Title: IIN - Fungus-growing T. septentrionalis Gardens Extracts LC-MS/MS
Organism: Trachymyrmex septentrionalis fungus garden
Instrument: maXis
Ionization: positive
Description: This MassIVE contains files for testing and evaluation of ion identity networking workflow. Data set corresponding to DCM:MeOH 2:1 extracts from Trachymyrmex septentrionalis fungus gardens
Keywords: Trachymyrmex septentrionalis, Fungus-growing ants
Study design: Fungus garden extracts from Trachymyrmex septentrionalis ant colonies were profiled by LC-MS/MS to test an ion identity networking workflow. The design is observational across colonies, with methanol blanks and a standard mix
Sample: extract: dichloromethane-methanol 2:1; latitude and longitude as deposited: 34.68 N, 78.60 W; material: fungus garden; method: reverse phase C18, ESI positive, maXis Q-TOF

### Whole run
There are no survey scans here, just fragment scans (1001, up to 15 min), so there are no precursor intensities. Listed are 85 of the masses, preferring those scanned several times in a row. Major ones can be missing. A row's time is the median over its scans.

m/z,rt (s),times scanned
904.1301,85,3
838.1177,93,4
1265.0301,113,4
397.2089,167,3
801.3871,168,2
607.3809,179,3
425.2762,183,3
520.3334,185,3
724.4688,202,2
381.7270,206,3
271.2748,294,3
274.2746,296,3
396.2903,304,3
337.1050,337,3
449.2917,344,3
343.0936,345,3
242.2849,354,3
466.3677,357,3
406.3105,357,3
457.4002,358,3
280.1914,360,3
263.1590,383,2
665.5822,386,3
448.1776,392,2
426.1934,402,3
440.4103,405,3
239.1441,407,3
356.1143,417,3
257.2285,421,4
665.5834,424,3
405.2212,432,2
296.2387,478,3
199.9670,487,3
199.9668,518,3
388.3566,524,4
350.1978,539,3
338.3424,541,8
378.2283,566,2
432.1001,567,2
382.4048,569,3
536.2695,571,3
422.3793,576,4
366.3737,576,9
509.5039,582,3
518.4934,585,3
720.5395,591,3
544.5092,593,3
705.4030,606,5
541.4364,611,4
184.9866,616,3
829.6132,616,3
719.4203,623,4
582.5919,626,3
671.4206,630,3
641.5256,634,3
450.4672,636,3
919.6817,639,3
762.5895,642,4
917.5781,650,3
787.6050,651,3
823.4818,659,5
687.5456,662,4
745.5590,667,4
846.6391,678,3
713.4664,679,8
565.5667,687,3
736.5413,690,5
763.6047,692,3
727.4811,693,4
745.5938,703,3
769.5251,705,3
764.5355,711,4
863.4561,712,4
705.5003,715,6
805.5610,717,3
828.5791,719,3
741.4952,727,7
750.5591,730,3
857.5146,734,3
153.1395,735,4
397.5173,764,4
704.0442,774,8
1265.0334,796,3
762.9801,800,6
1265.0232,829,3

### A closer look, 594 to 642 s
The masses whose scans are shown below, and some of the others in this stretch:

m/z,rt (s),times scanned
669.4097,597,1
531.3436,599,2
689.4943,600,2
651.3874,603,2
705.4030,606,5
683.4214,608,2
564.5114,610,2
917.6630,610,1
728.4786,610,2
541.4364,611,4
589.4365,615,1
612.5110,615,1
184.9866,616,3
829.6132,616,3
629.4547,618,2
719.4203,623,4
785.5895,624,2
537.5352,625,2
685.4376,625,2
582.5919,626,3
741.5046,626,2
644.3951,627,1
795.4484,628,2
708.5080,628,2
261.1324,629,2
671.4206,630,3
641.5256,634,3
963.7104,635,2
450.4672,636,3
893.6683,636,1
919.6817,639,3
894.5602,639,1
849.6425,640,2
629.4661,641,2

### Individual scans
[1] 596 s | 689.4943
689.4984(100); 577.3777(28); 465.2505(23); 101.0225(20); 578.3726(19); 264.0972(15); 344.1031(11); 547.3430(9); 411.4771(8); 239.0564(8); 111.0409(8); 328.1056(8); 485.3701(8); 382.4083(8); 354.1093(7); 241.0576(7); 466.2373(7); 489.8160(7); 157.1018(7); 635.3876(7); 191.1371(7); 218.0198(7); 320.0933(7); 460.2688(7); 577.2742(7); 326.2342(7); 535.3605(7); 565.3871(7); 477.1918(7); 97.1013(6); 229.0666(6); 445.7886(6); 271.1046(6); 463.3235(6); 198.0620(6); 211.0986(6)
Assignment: Fragments with one fitting formula: 157.1018 C12H13+, 97.1013 C7H13+. No formula scored well. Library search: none.

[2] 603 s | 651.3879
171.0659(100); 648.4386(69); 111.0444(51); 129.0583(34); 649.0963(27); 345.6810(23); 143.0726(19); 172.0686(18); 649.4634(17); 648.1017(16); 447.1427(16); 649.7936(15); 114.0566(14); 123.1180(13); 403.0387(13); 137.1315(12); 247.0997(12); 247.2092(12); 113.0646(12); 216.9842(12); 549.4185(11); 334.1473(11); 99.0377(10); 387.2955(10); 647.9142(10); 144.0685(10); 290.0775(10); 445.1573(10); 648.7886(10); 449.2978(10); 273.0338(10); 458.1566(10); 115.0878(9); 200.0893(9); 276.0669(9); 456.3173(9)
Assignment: Fragments with one fitting formula: 123.1180 C9H15+, 115.0878 C5H11N2O+. No formula scored well. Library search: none.

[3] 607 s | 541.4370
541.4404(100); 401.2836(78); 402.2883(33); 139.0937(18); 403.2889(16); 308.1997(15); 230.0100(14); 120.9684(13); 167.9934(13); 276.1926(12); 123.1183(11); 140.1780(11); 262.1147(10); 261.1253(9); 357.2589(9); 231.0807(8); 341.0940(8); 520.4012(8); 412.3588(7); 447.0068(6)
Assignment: Tentative composition C30H63NaO4P+. This ion alone may not settle the call.

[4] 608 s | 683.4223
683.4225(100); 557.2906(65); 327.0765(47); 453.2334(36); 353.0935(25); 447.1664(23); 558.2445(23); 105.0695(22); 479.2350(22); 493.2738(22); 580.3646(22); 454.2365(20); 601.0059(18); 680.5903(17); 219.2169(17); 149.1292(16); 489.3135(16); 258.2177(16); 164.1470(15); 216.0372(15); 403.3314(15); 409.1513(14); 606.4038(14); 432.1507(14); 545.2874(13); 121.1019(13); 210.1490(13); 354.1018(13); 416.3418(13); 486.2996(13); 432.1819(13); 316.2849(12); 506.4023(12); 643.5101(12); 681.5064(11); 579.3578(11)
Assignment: Fragments with one fitting formula: 121.1019 C9H13+, 105.0695 C8H9+. No formula scored well. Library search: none.

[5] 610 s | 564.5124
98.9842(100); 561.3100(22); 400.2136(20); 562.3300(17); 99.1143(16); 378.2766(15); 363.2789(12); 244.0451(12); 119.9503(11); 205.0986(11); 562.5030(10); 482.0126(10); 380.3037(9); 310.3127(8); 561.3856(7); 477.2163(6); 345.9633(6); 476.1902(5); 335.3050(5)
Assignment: Tentative composition C32H71NO4P+.

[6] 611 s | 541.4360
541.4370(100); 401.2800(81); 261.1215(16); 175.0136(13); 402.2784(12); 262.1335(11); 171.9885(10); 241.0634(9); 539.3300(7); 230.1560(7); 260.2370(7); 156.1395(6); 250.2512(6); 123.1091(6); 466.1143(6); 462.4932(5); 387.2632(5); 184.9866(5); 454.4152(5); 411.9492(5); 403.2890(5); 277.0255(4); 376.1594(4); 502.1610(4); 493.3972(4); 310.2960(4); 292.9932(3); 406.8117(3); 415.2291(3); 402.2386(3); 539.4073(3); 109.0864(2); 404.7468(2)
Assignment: Tentative composition C30H63NaO4P+. This ion alone may not settle the call. Confidence 0.72.
Peak formulas, by exact mass:
- 541.4370 C30H63NaO4P+ precursor
- 401.2800 C20H43NaO4P+
- 387.2632 C19H41NaO4P+
- 261.1215 C10H23NaO4P+
- 175.0136 C4H9NaO4P+

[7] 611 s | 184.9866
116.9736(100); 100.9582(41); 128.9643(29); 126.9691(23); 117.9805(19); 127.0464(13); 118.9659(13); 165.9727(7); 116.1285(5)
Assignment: Reads as inorganic or metal-containing ion. Confidence 0.80.

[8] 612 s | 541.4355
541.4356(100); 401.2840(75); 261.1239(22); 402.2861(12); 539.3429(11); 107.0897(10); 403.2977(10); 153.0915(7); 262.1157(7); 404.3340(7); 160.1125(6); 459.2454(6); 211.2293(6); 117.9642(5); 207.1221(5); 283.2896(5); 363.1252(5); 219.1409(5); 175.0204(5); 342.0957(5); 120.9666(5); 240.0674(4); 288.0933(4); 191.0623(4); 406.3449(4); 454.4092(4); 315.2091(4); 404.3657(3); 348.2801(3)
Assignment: Tentative composition C30H63NaO4P+. This ion alone may not settle the call.

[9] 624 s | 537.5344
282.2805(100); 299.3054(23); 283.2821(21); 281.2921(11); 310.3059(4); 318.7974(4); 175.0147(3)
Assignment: [M+H]+ of C34H68N2O2; a weak lead is N-[2-(hexadecanoylamino)ethyl]hexadecanamide, CCCCCCCCCCCCCCCC(=O)NCCNC(=O)CCCCCCCCCCCCCCC or something close to it. This scan alone may not settle the call. Confidence 0.59.
Peak formulas, by exact mass:
- 299.3054 C18H39N2O+
- 282.2805 C18H36NO+

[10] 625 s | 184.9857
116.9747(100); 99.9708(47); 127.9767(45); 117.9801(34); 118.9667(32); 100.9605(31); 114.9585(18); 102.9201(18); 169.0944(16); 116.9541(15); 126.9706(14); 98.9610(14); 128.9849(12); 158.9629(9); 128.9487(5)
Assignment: Reads as inorganic or metal-containing ion. This scan alone may not settle the call. Confidence 0.77.

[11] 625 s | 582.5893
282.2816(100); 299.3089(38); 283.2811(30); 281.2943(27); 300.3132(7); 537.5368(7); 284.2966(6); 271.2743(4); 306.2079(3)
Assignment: Tentative composition C36H76N3O2+. This scan alone may not settle the call.

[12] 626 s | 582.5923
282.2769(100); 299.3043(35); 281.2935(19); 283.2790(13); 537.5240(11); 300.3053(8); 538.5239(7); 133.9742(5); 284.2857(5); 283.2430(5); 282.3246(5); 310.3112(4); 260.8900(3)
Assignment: Tentative composition C36H76N3O2+. Confidence 0.70.
Candidates for C36H72N2O2 [M+NH4]+, with the chance of each:
- 0.48 N-[2-(hexadecanoylamino)ethyl]octadecanamide, CCCCCCCCCCCCCCCCCC(=O)NCCNC(=O)CCCCCCCCCCCCCCC
- 0.52 something else
Peak formulas, by exact mass:
- 310.3112 C20H40NO+
- 299.3043 C18H39N2O+
- 283.2430 C21H31+
- 282.2769 C18H36NO+
- 281.2935 C18H37N2+

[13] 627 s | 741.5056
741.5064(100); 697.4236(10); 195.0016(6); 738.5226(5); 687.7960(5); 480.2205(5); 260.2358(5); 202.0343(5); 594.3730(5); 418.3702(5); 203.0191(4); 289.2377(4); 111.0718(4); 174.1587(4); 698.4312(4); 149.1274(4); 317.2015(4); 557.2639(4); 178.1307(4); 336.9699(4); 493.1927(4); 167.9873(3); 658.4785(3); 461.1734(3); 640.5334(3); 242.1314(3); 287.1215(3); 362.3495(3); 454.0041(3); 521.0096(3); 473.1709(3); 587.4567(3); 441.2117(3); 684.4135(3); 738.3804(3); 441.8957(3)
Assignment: Fragments with one fitting formula: 174.1587 C8H20N3O+, 149.1274 C6H17N2O2+. No formula scored well. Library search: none.

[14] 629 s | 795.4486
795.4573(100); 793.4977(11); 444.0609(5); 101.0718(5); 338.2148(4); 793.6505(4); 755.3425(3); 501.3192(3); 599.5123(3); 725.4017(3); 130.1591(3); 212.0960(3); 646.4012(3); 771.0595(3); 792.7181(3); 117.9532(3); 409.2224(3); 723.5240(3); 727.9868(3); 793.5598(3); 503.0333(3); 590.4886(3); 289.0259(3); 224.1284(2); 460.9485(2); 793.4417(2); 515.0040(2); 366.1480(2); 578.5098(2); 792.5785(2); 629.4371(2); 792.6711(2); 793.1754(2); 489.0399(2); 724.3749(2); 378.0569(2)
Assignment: Fragments with one fitting formula: 130.1591 C8H20N+, 101.0718 C4H9N2O+. No formula scored well. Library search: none.

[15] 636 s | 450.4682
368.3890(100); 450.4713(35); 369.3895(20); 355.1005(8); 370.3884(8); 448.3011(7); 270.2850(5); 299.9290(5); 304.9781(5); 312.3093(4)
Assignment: C30H60NO+; most likely C30H59NO as [M+H]+. No structure assigned. This scan alone may not settle the call. Confidence 0.80.
Candidates for C30H59NO [M+H]+, with the chance of each:
- 0.18 CCCCCCCCCCCCCCCCCCCCCCCC(=O)NC1CCCCC1 (in silico)
- 0.82 something else
Peak formulas, by exact mass:
- 450.4713 C30H60NO+ precursor
- 368.3890 C24H50NO+ loss of C6H10

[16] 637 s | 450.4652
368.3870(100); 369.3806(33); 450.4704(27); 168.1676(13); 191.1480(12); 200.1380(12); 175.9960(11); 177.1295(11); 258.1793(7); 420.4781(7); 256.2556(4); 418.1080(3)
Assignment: C30H60NO+; most likely C30H59NO as [M+H]+. No structure assigned. Confidence 0.75. Likely class: Fatty Acyls. This scan alone may not settle the call.
Peak formulas, by exact mass:
- 450.4704 C30H60NO+ precursor
- 368.3870 C24H50NO+ loss of C6H10

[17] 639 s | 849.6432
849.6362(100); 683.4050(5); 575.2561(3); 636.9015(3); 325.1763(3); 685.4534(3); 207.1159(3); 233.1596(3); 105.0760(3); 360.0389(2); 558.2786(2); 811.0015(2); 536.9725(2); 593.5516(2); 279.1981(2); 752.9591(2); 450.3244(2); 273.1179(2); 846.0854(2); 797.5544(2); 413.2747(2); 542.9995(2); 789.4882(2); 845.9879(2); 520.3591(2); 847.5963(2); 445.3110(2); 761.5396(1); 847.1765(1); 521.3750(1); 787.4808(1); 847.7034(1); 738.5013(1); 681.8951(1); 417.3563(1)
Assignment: Tentative composition C48H90NaO10+. This ion alone may not settle the call.

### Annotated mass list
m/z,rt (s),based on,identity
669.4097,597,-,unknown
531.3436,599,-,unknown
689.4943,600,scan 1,unknown
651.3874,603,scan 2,unknown
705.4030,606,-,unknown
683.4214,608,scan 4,unknown
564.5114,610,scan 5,tentatively C32H71NO4P+
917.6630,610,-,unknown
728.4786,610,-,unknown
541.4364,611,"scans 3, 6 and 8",tentatively C30H63NaO4P+
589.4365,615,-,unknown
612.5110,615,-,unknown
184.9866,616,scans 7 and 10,probably an inorganic or metal-containing ion
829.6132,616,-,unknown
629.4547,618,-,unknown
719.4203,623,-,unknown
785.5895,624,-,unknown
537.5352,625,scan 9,"tentatively N-[2-(hexadecanoylamino)ethyl]hexadecanamide or an isomer, C34H68N2O2 [M+H]+, usually a lab contaminant"
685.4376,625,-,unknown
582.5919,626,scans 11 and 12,tentatively C36H76N3O2+
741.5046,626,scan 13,unknown
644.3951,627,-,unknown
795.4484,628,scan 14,unknown
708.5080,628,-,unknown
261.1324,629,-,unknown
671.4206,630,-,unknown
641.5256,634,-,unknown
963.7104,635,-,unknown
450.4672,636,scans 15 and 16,probably C30H59NO [M+H]+
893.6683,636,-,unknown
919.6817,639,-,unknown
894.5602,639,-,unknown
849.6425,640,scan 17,tentatively C48H90NaO10+
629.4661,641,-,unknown